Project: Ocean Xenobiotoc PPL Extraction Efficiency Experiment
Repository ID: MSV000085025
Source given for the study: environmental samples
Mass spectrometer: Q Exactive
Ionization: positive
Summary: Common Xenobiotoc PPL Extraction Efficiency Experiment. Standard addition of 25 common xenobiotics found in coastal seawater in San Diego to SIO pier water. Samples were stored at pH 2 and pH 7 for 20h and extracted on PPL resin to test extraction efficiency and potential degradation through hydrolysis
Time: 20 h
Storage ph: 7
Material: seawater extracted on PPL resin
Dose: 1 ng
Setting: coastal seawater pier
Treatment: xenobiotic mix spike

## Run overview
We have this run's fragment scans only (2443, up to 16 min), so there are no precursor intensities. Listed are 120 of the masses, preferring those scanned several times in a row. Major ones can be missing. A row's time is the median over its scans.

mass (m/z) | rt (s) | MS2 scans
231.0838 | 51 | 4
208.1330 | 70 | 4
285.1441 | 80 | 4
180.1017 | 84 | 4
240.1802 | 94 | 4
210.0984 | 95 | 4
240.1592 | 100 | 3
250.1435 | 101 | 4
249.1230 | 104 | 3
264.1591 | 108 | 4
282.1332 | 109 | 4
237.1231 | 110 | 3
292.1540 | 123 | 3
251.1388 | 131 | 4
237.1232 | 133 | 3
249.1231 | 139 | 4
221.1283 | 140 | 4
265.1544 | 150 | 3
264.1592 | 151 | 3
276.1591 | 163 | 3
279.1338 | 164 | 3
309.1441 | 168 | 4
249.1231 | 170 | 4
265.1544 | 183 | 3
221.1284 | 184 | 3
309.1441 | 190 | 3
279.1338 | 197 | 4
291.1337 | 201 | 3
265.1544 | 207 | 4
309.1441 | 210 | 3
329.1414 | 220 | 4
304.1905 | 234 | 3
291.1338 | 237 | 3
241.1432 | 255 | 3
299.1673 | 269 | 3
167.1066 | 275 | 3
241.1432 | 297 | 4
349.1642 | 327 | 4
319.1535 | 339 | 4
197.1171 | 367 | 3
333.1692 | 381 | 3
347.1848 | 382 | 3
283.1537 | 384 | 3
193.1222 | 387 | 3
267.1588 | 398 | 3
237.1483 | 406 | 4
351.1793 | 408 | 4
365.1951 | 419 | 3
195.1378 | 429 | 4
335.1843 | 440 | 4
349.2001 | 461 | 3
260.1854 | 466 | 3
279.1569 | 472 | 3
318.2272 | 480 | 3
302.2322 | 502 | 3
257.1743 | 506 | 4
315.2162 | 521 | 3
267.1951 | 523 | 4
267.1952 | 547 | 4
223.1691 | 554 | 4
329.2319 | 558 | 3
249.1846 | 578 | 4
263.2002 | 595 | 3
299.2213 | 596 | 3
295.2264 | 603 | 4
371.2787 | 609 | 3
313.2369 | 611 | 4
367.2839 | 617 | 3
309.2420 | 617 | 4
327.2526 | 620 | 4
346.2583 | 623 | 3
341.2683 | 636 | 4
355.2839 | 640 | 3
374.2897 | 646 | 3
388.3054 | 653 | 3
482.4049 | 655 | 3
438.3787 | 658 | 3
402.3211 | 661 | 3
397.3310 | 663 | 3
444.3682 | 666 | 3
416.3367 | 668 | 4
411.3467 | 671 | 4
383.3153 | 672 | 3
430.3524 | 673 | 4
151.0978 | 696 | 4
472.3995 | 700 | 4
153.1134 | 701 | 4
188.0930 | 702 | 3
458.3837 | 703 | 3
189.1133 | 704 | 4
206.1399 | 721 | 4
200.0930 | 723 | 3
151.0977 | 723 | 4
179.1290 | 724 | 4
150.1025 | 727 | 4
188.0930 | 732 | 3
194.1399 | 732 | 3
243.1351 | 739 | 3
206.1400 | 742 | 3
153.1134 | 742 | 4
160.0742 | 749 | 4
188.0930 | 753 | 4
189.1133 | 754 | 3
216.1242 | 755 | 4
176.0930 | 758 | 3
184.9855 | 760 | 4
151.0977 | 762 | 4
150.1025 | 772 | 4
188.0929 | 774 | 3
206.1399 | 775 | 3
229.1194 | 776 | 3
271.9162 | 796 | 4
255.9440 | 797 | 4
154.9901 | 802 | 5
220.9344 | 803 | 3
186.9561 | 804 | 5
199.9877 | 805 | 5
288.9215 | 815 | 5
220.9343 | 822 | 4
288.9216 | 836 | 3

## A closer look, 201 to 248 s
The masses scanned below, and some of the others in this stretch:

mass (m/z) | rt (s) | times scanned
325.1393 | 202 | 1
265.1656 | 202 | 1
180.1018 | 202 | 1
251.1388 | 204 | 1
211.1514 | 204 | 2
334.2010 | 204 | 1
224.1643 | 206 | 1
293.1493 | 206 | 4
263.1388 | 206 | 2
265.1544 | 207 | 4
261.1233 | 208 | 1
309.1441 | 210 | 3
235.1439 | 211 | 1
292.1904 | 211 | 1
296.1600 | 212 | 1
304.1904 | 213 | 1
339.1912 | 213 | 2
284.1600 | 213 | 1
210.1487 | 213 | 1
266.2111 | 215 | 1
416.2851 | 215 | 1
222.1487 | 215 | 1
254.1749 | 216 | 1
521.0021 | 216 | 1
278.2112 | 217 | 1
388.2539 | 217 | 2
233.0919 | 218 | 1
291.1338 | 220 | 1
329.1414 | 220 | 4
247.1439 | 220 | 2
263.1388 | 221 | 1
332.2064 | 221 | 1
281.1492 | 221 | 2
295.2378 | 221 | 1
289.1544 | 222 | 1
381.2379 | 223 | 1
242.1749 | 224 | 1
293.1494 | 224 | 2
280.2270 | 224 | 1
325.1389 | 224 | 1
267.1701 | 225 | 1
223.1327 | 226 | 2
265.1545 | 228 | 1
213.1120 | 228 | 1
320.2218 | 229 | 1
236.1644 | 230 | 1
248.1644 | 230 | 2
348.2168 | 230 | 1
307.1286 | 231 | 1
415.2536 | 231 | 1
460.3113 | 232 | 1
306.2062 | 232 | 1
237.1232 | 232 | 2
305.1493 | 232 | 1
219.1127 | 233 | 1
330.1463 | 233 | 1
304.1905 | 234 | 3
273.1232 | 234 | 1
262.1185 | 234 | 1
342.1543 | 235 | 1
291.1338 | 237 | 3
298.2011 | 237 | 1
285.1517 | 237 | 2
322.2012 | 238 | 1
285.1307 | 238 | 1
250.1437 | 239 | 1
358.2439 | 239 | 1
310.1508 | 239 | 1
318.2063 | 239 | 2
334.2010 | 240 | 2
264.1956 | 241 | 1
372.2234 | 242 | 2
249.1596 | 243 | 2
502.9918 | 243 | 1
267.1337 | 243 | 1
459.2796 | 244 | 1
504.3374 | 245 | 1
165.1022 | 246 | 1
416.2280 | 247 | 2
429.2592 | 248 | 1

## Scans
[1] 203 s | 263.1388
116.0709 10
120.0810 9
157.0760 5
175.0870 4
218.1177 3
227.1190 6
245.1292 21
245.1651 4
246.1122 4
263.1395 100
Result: The ion is C14H19N2O3+.
Peak assignments:
  m/z 116.0709 C5H10NO2+ (loss of C9H9NO)
  m/z 120.0810 C8H10N+ (loss of C6H9NO3)
  m/z 157.0760 C10H9N2+ (loss of C4H10O3)
  m/z 175.0870 C10H11N2O+ (loss of C4H8O2)
  m/z 218.1177 C13H16NO2+ (loss of CH3NO)
  m/z 227.1190 C14H15N2O+ (loss of 2 H2O)
  m/z 245.1292 C14H17N2O2+ (loss of H2O)
  m/z 246.1122 C14H16NO3+ (loss of NH3)
  m/z 263.1395 precursor

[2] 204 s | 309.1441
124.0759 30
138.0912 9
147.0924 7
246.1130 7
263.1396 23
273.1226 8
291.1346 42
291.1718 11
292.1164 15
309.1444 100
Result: The ion is C15H21N2O5+.
Peak assignments:
  m/z 124.0759 C7H10NO+ (loss of C8H11NO4)
  m/z 138.0912 C8H12NO+ (loss of C7H9NO4)
  m/z 147.0924 C9H11N2+ (loss of C6H10O5)
  m/z 246.1130 C14H16NO3+ (loss of CH5NO2)
  m/z 263.1396 C14H19N2O3+ (loss of CH2O2)
  m/z 291.1346 C15H19N2O4+ (loss of H2O)
  m/z 309.1444 precursor

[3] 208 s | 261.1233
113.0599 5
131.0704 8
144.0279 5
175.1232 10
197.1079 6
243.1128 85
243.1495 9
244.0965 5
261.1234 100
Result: The ion is C14H17N2O3+.
Peak assignments:
  m/z 113.0599 C6H9O2+ (loss of C8H8N2O)
  m/z 131.0704 C6H11O3+ (loss of C8H6N2)
  m/z 175.1232 C11H15N2+ (loss of C3H2O3)
  m/z 197.1079 C13H13N2+ (loss of CH2O2 + H2O)
  m/z 243.1128 C14H15N2O2+ (loss of H2O)
  m/z 244.0965 C14H14NO3+ (loss of NH3)
  m/z 261.1234 precursor

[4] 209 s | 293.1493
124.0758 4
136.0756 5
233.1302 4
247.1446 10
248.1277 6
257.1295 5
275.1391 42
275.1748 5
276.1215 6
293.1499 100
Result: The ion is C15H21N2O4+.
Peak assignments:
  m/z 124.0758 C7H10NO+ (loss of C8H11NO3)
  m/z 136.0756 C8H10NO+ (loss of C7H11NO3)
  m/z 247.1446 C14H19N2O2+ (loss of CH2O2)
  m/z 248.1277 C14H18NO3+ (loss of CH3NO)
  m/z 257.1295 C15H17N2O2+ (loss of 2 H2O)
  m/z 275.1391 C15H19N2O3+ (loss of H2O)
  m/z 293.1499 precursor
Candidates for C15H20N2O4 [M+H]+, with the chance of each:
  Bripiodionen, CC(C)C1OC(=C2C(=O)C(CC(N)=O)N=C2O)C=CC1C, p=0.08
  Epiderstatin, CC1CC(C)C(O)=NC1=CC(=O)CC1CC(=O)N=C(O)C1, p=0.04
  something else, p=0.88

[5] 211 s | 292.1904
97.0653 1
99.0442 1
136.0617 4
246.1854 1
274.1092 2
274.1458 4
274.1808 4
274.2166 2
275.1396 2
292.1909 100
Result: The ion is C17H26NO3+.
Peak assignments:
  m/z 97.0653 C6H9O+ (loss of C11H17NO2)
  m/z 99.0442 C5H7O2+ (loss of C12H19NO)
  m/z 246.1854 C16H24NO+ (loss of CH2O2)
  m/z 274.1808 C17H24NO2+ (loss of H2O)
  m/z 292.1909 precursor
Candidates for C17H25NO3 [M+H]+, with the chance of each:
  CC(C)C1C2C(=O)OC1C13OCCN1CC1CCC2C13C, p=0.10
  CCC1C2CCCC(=O)N3CCC(C4C(C)C(=O)OC14)C23, p=0.04
  something else, p=0.86

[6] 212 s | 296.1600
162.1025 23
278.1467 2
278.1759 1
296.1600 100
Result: Ion C14H22N3O4+, likely [M+H]+ of C14H21N3O4; structure open.
Peak assignments:
  m/z 162.1025 C9H12N3+ (loss of C5H10O4)
  m/z 296.1600 precursor
Candidates for C14H21N3O4 [M+H]+, with the chance of each:
  Cc1cc2nc(N)n(CC(O)C(O)C(O)CO)c2cc1C (in silico), p=0.19
  something else, p=0.81

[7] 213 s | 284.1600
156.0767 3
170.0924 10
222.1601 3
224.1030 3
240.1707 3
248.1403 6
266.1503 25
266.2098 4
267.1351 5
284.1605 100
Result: Tentative composition C13H22N3O4+.
Peak assignments:
  m/z 156.0767 C6H10N3O2+ (loss of C7H12O2)
  m/z 170.0924 C7H12N3O2+ (loss of C6H10O2)
  m/z 222.1601 C12H20N3O+ (loss of CH2O3)
  m/z 224.1030 C10H14N3O3+ (loss of C3H8O)
  m/z 240.1707 C12H22N3O2+ (loss of CO2)
  m/z 248.1403 C13H18N3O2+ (loss of 2 H2O)
  m/z 266.1503 C13H20N3O3+ (loss of H2O)
  m/z 267.1351 C13H19N2O4+ (loss of NH3)
  m/z 284.1605 precursor

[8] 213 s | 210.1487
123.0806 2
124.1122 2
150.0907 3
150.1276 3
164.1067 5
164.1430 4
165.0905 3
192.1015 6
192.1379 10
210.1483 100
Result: The ion is C12H20NO2+.
Peak assignments:
  m/z 124.1122 C8H14N+ (loss of C4H6O2)
  m/z 150.0907 C9H12NO+ (loss of C3H8O)
  m/z 150.1276 C10H16N+ (loss of C2H4O2)
  m/z 164.1067 C10H14NO+ (loss of C2H6O)
  m/z 164.1430 C11H18N+ (loss of CH2O2)
  m/z 165.0905 C10H13O2+ (loss of C2H7N)
  m/z 192.1379 C12H18NO+ (loss of H2O)
  m/z 210.1483 precursor

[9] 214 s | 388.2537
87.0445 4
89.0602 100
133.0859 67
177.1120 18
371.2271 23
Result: C16H34O9, seen as [M+NH4]+; assigned to Octaethylene glycol, OCCOCCOCCOCCOCCOCCOCCOCCO. Likely class: Organooxygen compounds.
Peak assignments:
  m/z 87.0445 C4H7O2+
  m/z 89.0602 C4H9O2+
  m/z 177.1120 C8H17O4+
  m/z 371.2271 C16H35O9+ (loss of NH3)
Candidates for C16H34O9 [M+NH4]+, with the chance of each:
  Octaethylene glycol, OCCOCCOCCOCCOCCOCCOCCOCCO, p=0.91
  something else, p=0.09

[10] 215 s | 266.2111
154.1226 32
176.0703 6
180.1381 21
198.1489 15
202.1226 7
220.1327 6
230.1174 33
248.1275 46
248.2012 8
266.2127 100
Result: The ion is C16H28NO2+.

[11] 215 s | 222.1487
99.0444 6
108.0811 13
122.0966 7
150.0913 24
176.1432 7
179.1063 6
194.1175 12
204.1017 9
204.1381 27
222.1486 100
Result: The ion is C13H20NO2+.
Peak assignments:
  m/z 99.0444 C5H7O2+ (loss of C8H13N)
  m/z 108.0811 C7H10N+ (loss of C6H10O2)
  m/z 122.0966 C8H12N+ (loss of C5H8O2)
  m/z 150.0913 C9H12NO+ (loss of C4H8O)
  m/z 176.1432 C12H18N+ (loss of CH2O2)
  m/z 179.1063 C11H15O2+ (loss of C2H5N)
  m/z 194.1175 C11H16NO2+ (loss of C2H4)
  m/z 204.1381 C13H18NO+ (loss of H2O)
  m/z 222.1486 precursor

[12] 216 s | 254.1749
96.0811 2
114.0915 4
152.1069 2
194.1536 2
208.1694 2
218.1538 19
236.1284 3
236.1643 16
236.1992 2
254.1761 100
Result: Ion C14H24NO3+, likely [M+H]+ of C14H23NO3; structure open.
Peak assignments:
  m/z 96.0811 C6H10N+ (loss of C8H14O3)
  m/z 114.0915 C6H12NO+ (loss of C8H12O2)
  m/z 152.1069 C9H14NO+ (loss of C5H10O2)
  m/z 194.1536 C12H20NO+ (loss of C2H4O2)
  m/z 208.1694 C13H22NO+ (loss of CH2O2)
  m/z 218.1538 C14H20NO+ (loss of 2 H2O)
  m/z 236.1643 C14H22NO2+ (loss of H2O)
  m/z 254.1761 precursor

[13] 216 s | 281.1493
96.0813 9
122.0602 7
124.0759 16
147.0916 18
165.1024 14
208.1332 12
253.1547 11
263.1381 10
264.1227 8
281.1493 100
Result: Tentative composition C14H21N2O4+.
Peak assignments:
  m/z 96.0813 C6H10N+ (loss of C8H11NO4)
  m/z 122.0602 C7H8NO+ (loss of C7H13NO3)
  m/z 124.0759 C7H10NO+ (loss of C7H11NO3)
  m/z 147.0916 C9H11N2+ (loss of C5H10O4)
  m/z 165.1024 C9H13N2O+ (loss of C5H8O3)
  m/z 208.1332 C12H18NO2+ (loss of C2H3NO2)
  m/z 253.1547 C13H21N2O3+ (loss of CO)
  m/z 264.1227 C14H18NO4+ (loss of NH3)
  m/z 281.1493 precursor

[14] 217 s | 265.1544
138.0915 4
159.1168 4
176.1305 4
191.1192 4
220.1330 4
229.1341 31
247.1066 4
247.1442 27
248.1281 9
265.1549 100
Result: The ion is C14H21N2O3+.
Peak assignments:
  m/z 138.0915 C8H12NO+ (loss of C6H9NO2)
  m/z 159.1168 C12H15+ (loss of C2H6N2O3)
  m/z 176.1305 C11H16N2+•
  m/z 220.1330 C13H18NO2+ (loss of CH3NO)
  m/z 229.1341 C14H17N2O+ (loss of 2 H2O)
  m/z 247.1442 C14H19N2O2+ (loss of H2O)
  m/z 248.1281 C14H18NO3+ (loss of NH3)
  m/z 265.1549 precursor

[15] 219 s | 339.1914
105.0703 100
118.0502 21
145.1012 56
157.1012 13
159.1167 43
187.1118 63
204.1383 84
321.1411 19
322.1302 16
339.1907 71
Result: Formula C17H26N2O5 ([M+H]+), rings plus double bonds: 6. No structure assigned.
Peak assignments:
  m/z 105.0703 C8H9+
  m/z 118.0502 C4H8NO3+
  m/z 157.1012 C12H13+ (loss of C5H14N2O5)
  m/z 159.1167 C12H15+ (loss of C5H12N2O5)
  m/z 187.1118 C13H15O+ (loss of C4H12N2O4)
  m/z 204.1383 C13H18NO+ (loss of C4H9NO4)
  m/z 339.1907 precursor

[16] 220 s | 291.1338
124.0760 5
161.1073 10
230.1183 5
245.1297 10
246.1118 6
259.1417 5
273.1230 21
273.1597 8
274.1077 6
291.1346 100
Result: The ion is C15H19N2O4+.
Peak assignments:
  m/z 124.0760 C7H10NO+ (loss of C8H9NO3)
  m/z 161.1073 C10H13N2+ (loss of C5H6O4)
  m/z 230.1183 C14H16NO2+ (loss of CH3NO2)
  m/z 245.1297 C14H17N2O2+ (loss of CH2O2)
  m/z 273.1230 C15H17N2O3+ (loss of H2O)
  m/z 274.1077 C15H16NO4+ (loss of NH3)
  m/z 291.1346 precursor

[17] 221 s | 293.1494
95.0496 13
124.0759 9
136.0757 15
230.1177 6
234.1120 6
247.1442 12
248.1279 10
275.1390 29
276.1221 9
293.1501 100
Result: Ion C15H21N2O4+, likely [M+H]+ of C15H20N2O4; structure open.
Peak assignments:
  m/z 95.0496 C6H7O+ (loss of C9H14N2O3)
  m/z 124.0759 C7H10NO+ (loss of C8H11NO3)
  m/z 136.0757 C8H10NO+ (loss of C7H11NO3)
  m/z 230.1177 C14H16NO2+ (loss of CH5NO2)
  m/z 234.1120 C13H16NO3+ (loss of C2H5NO)
  m/z 247.1442 C14H19N2O2+ (loss of CH2O2)
  m/z 248.1279 C14H18NO3+ (loss of CH3NO)
  m/z 275.1390 C15H19N2O3+ (loss of H2O)
  m/z 293.1501 precursor
Candidates for C15H20N2O4 [M+H]+, with the chance of each:
  Epiderstatin, CC1CC(C)C(O)=NC1=CC(=O)CC1CC(=O)N=C(O)C1, p=0.31
  Bripiodionen, CC(C)C1OC(=C2C(=O)C(CC(N)=O)N=C2O)C=CC1C, p=0.17
  CC1CC(C)C(O)=C(C(=N)CC2CC(=O)NC(=O)C2)C1=O, p=0.07
  CC1(C)CC(=O)C(C(=N)CC2CC(=O)NC(=O)C2)=C(O)C1, p=0.05
  something else, p=0.40

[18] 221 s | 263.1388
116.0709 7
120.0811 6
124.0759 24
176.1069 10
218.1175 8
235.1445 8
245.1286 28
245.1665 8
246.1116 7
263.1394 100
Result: The ion is C14H19N2O3+.
Peak assignments:
  m/z 116.0709 C5H10NO2+ (loss of C9H9NO)
  m/z 120.0811 C8H10N+ (loss of C6H9NO3)
  m/z 124.0759 C7H10NO+ (loss of C7H9NO2)
  m/z 176.1069 C11H14NO+ (loss of C3H5NO2)
  m/z 218.1175 C13H16NO2+ (loss of CH3NO)
  m/z 235.1445 C13H19N2O2+ (loss of CO)
  m/z 245.1286 C14H17N2O2+ (loss of H2O)
  m/z 263.1394 precursor

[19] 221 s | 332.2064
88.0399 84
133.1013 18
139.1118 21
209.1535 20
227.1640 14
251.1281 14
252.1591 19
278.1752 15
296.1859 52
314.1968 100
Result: Ion C16H30NO6+, likely [M+H]+ of C16H29NO6; structure open.
Peak assignments:
  m/z 88.0399 C3H6NO2+
  m/z 139.1118 C9H15O+ (loss of C7H15NO5)
  m/z 209.1535 C13H21O2+ (loss of C3H9NO4)
  m/z 227.1640 C13H23O3+ (loss of C3H7NO3)
  m/z 251.1281 C14H19O4+
  m/z 252.1591 C14H22NO3+
  m/z 278.1752 C16H24NO3+ (loss of 3 H2O)
  m/z 296.1859 C16H26NO4+ (loss of 2 H2O)
  m/z 314.1968 C16H28NO5+ (loss of H2O)

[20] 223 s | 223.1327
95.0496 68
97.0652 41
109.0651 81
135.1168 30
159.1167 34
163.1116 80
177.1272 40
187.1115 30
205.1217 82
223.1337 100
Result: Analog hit: 2-(6-hydroxy-6-methyloctyl)-2H-furan-5-one | CCC(C)(O)CCCCCC1C=CC(=O)O1 | [M+H-H2O]+ | delta +13.9793 | +O -H2. Ion formula C13H19O3+. The link is tentative.
Peak assignments:
  m/z 95.0496 C6H7O+ (loss of C7H12O2)
  m/z 97.0652 C6H9O+ (loss of C7H10O2)
  m/z 109.0651 C7H9O+ (loss of C6H10O2)
  m/z 135.1168 C10H15+ (loss of C3H4O3)
  m/z 163.1116 C11H15O+ (loss of C2H4O2)
  m/z 177.1272 C12H17O+ (loss of CH2O2)
  m/z 187.1115 C13H15O+ (loss of 2 H2O)
  m/z 205.1217 C13H17O2+ (loss of H2O)
  m/z 223.1337 precursor

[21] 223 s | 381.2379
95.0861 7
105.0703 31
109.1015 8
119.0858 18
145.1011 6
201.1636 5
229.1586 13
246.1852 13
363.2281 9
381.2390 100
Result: C20H33N2O5+ fits the precursor's mass; [M+H]+ of C20H32N2O5. Structure not assigned.
Peak assignments:
  m/z 95.0861 C7H11+
  m/z 105.0703 C8H9+
  m/z 109.1015 C8H13+
  m/z 119.0858 C9H11+
  m/z 201.1636 C15H21+ (loss of C5H12N2O5)
  m/z 229.1586 C16H21O+ (loss of C4H12N2O4)
  m/z 246.1852 C16H24NO+ (loss of C4H9NO4)
  m/z 363.2281 C20H31N2O4+ (loss of H2O)
  m/z 381.2390 precursor

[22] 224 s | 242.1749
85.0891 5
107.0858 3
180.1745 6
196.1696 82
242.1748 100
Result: Ion C13H24NO3+, likely [M+H]+ of C13H23NO3; structure open.
Peak assignments:
  m/z 107.0858 C8H11+ (loss of C5H13NO3)
  m/z 180.1745 C12H22N+ (loss of CH2O3)
  m/z 196.1696 C12H22NO+ (loss of CH2O2)
  m/z 242.1748 precursor

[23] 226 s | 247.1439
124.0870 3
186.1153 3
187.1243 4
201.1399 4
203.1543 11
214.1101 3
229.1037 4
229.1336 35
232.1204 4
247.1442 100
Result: The ion is C14H19N2O2+.
Peak assignments:
  m/z 201.1399 C13H17N2+ (loss of CH2O2)
  m/z 203.1543 C13H19N2+ (loss of CO2)
  m/z 229.1336 C14H17N2O+ (loss of H2O)
  m/z 232.1204 C13H16N2O2+•
  m/z 247.1442 precursor

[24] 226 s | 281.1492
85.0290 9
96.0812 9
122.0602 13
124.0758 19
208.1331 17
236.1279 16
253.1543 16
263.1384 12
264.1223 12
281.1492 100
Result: The ion is C14H21N2O4+.
Peak assignments:
  m/z 85.0290 C4H5O2+ (loss of C10H16N2O2)
  m/z 96.0812 C6H10N+ (loss of C8H11NO4)
  m/z 122.0602 C7H8NO+ (loss of C7H13NO3)
  m/z 124.0758 C7H10NO+ (loss of C7H11NO3)
  m/z 208.1331 C12H18NO2+ (loss of C2H3NO2)
  m/z 236.1279 C13H18NO3+ (loss of CH3NO)
  m/z 253.1543 C13H21N2O3+ (loss of CO)
  m/z 281.1492 precursor

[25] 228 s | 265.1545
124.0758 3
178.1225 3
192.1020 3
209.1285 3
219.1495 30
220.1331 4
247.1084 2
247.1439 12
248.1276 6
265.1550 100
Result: The ion is C14H21N2O3+.
Peak assignments:
  m/z 124.0758 C7H10NO+ (loss of C7H11NO2)
  m/z 178.1225 C11H16NO+ (loss of C3H5NO2)
  m/z 192.1020 C11H14NO2+ (loss of C3H7NO)
  m/z 209.1285 C11H17N2O2+ (loss of C3H4O)
  m/z 219.1495 C13H19N2O+ (loss of CH2O2)
  m/z 220.1331 C13H18NO2+ (loss of CH3NO)
  m/z 247.1439 C14H19N2O2+ (loss of H2O)
  m/z 248.1276 C14H18NO3+ (loss of NH3)
  m/z 265.1550 precursor

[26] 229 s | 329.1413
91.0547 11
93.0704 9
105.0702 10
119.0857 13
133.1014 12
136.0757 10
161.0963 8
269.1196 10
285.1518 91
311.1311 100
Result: Losses from the precursor: H2O to 311.1311, CO2 to 285.1518. Fragments with one fitting formula: 136.0757 C8H10NO+, 119.0857 C9H11+, 105.0702 C8H9+, 93.0704 C7H9+, 91.0547 C7H7+. Candidate ion formulas, none certain: C16H25O5S+, score 0.48.

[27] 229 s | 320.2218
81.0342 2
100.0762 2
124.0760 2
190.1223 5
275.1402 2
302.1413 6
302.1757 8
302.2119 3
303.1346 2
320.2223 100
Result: The ion is C19H30NO3+.
Peak assignments:
  m/z 81.0342 C5H5O+
  m/z 100.0762 C5H10NO+
  m/z 124.0760 C7H10NO+ (loss of C12H20O2)
  m/z 190.1223 C12H16NO+ (loss of C7H14O2)
  m/z 302.2119 C19H28NO2+ (loss of H2O)
  m/z 320.2223 precursor

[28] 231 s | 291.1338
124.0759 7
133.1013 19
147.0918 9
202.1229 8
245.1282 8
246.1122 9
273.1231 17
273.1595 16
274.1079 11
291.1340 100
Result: The ion is C15H19N2O4+.
Peak assignments:
  m/z 124.0759 C7H10NO+ (loss of C8H9NO3)
  m/z 147.0918 C9H11N2+ (loss of C6H8O4)
  m/z 202.1229 C13H16NO+ (loss of C2H3NO3)
  m/z 245.1282 C14H17N2O2+ (loss of CH2O2)
  m/z 246.1122 C14H16NO3+ (loss of CH3NO)
  m/z 273.1231 C15H17N2O3+ (loss of H2O)
  m/z 274.1079 C15H16NO4+ (loss of NH3)
  m/z 291.1340 precursor

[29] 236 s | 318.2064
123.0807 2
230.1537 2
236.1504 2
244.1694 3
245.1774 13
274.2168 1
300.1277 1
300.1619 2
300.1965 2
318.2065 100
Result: The ion is C19H28NO3+.
Peak assignments:
  m/z 230.1537 C15H20NO+ (loss of C4H8O2)
  m/z 244.1694 C16H22NO+ (loss of C3H6O2)
  m/z 245.1774 C16H23NO+•
  m/z 274.2168 C18H28NO+ (loss of CO2)
  m/z 300.1965 C19H26NO2+ (loss of H2O)
  m/z 318.2065 precursor

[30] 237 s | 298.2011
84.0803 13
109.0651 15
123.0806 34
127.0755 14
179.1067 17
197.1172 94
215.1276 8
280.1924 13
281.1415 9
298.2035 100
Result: Tentative composition C16H28NO4+.
Peak assignments:
  m/z 84.0803 C5H10N+
  m/z 109.0651 C7H9O+ (loss of C9H19NO3)
  m/z 127.0755 C7H11O2+ (loss of C9H17NO2)
  m/z 179.1067 C11H15O2+ (loss of C5H13NO2)
  m/z 197.1172 C11H17O3+ (loss of C5H11NO)
  m/z 215.1276 C11H19O4+ (loss of C5H9N)
  m/z 298.2035 precursor

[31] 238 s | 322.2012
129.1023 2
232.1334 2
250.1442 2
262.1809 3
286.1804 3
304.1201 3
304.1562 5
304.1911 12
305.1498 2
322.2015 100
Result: The ion is C18H28NO4+.
Peak assignments:
  m/z 232.1334 C14H18NO2+ (loss of C4H10O2)
  m/z 250.1442 C14H20NO3+ (loss of C4H8O)
  m/z 262.1809 C16H24NO2+ (loss of C2H4O2)
  m/z 286.1804 C18H24NO2+ (loss of 2 H2O)
  m/z 304.1911 C18H26NO3+ (loss of H2O)
  m/z 322.2015 precursor

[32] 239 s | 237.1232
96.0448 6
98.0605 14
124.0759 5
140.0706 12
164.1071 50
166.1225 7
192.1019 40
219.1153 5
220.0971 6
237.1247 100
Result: The ion is C12H17N2O3+.
Peak assignments:
  m/z 96.0448 C5H6NO+ (loss of C7H11NO2)
  m/z 98.0605 C5H8NO+ (loss of C7H9NO2)
  m/z 124.0759 C7H10NO+ (loss of C5H7NO2)
  m/z 140.0706 C7H10NO2+ (loss of C5H7NO)
  m/z 164.1071 C10H14NO+ (loss of C2H3NO2)
  m/z 166.1225 C10H16NO+ (loss of C2HNO2)
  m/z 192.1019 C11H14NO2+ (loss of CH3NO)
  m/z 220.0971 C12H14NO3+ (loss of NH3)
  m/z 237.1247 precursor

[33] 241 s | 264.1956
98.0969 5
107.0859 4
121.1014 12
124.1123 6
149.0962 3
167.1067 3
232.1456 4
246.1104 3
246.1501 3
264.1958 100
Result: The ion is C16H26NO2+.
Peak assignments:
  m/z 98.0969 C6H12N+ (loss of C10H14O2)
  m/z 107.0859 C8H11+ (loss of C8H15NO2)
  m/z 124.1123 C8H14N+ (loss of C8H12O2)
  m/z 149.0962 C10H13O+ (loss of C6H13NO)
  m/z 167.1067 C10H15O2+ (loss of C6H11N)
  m/z 232.1456 C15H20O2+•
  m/z 264.1958 precursor

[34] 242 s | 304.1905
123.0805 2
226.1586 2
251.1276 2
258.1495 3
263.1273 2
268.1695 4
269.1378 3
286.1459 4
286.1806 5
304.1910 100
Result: The ion is C18H26NO3+.
Peak assignments:
  m/z 226.1586 C16H20N+ (loss of C2H6O3)
  m/z 258.1495 C16H20NO2+ (loss of C2H6O)
  m/z 268.1695 C18H22NO+ (loss of 2 H2O)
  m/z 286.1806 C18H24NO2+ (loss of H2O)
  m/z 304.1910 precursor

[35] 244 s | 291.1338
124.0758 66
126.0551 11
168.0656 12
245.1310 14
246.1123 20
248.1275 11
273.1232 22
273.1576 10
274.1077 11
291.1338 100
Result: The ion is C15H19N2O4+.
Peak assignments:
  m/z 124.0758 C7H10NO+ (loss of C8H9NO3)
  m/z 126.0551 C6H8NO2+ (loss of C9H11NO2)
  m/z 168.0656 C8H10NO3+ (loss of C7H9NO)
  m/z 246.1123 C14H16NO3+ (loss of CH3NO)
  m/z 273.1232 C15H17N2O3+ (loss of H2O)
  m/z 274.1077 C15H16NO4+ (loss of NH3)
  m/z 291.1338 precursor

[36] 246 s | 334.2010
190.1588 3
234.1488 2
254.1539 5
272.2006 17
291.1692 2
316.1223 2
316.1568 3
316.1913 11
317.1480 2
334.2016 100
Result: Ion C19H28NO4+, likely [M+H]+ of C19H27NO4; structure open.
Peak assignments:
  m/z 190.1588 C13H20N+ (loss of C6H8O4)
  m/z 234.1488 C14H20NO2+ (loss of C5H8O2)
  m/z 254.1539 C17H20NO+
  m/z 272.2006 C18H26NO+ (loss of CH2O3)
  m/z 316.1913 C19H26NO3+ (loss of H2O)
  m/z 334.2016 precursor

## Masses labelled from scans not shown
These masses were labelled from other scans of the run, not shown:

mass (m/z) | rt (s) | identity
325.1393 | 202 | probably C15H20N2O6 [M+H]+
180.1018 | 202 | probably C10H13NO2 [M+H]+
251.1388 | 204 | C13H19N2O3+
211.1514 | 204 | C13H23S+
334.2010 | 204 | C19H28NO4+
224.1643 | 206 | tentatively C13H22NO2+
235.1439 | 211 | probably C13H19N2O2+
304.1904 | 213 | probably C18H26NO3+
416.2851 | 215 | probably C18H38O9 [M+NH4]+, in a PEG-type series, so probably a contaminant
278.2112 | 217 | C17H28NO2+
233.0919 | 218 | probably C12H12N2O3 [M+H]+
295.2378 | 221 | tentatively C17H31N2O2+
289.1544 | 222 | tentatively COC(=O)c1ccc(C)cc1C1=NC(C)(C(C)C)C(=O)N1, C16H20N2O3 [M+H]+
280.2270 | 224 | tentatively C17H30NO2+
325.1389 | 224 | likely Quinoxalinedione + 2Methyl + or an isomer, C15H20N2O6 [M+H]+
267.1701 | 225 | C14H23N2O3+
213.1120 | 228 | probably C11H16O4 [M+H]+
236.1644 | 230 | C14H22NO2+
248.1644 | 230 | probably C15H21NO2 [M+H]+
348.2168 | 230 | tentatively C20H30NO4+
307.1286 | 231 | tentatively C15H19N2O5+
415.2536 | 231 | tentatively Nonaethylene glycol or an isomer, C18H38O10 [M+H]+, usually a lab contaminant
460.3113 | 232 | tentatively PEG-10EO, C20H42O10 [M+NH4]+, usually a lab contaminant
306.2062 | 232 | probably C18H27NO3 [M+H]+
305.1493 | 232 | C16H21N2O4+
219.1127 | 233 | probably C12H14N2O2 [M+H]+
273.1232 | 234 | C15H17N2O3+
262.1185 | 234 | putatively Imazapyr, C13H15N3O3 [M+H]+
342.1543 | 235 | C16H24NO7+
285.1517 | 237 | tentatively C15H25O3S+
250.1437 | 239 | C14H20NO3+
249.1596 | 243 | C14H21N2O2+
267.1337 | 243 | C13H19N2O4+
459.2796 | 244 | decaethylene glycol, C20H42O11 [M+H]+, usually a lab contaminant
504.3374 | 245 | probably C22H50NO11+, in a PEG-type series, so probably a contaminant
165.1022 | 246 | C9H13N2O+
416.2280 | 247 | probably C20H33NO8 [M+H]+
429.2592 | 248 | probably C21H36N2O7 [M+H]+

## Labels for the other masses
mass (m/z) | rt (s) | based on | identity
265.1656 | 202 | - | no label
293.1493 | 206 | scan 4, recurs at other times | C15H21N2O4+ (perhaps background, or a peak's tail)
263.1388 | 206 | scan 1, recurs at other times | C14H19N2O3+ (perhaps background, or a peak's tail)
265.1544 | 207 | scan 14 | C14H21N2O3+
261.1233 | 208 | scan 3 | C14H17N2O3+
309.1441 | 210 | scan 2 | C15H21N2O5+
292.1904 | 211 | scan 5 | C17H26NO3+
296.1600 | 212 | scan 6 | probably C14H21N3O4 [M+H]+
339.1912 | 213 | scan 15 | probably C17H26N2O5 [M+H]+
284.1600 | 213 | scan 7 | tentatively C13H22N3O4+
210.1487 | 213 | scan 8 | C12H20NO2+
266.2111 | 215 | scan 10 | probably C16H28NO2+
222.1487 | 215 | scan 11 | C13H20NO2+
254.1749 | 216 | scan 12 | probably C14H23NO3 [M+H]+
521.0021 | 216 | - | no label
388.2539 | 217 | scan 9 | Octaethylene glycol, C16H34O9 [M+NH4]+, usually a lab contaminant
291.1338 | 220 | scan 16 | C15H19N2O4+
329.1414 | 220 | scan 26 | no label
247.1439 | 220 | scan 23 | C14H19N2O2+
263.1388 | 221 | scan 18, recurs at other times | C14H19N2O3+ (perhaps background, or a peak's tail)
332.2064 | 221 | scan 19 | probably C16H29NO6 [M+H]+
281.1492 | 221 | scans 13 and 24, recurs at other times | tentatively C14H21N2O4+ (perhaps background, or a peak's tail)
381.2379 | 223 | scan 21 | probably C20H32N2O5 [M+H]+
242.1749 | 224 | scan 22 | probably C13H23NO3 [M+H]+
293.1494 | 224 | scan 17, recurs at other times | probably C15H20N2O4 [M+H]+ (perhaps background, or a peak's tail)
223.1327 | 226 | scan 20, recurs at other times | C13H19O3+ (perhaps background, or a peak's tail)
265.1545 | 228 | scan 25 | C14H21N2O3+
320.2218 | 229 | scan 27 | C19H30NO3+
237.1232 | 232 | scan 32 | C12H17N2O3+
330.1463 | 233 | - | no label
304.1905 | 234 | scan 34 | C18H26NO3+
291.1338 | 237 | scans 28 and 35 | C15H19N2O4+
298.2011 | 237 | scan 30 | tentatively C16H28NO4+
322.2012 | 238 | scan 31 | C18H28NO4+
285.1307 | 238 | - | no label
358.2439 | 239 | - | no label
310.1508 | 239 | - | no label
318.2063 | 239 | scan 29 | C19H28NO3+
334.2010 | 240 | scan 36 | probably C19H27NO4 [M+H]+
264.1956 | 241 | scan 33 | C16H26NO2+
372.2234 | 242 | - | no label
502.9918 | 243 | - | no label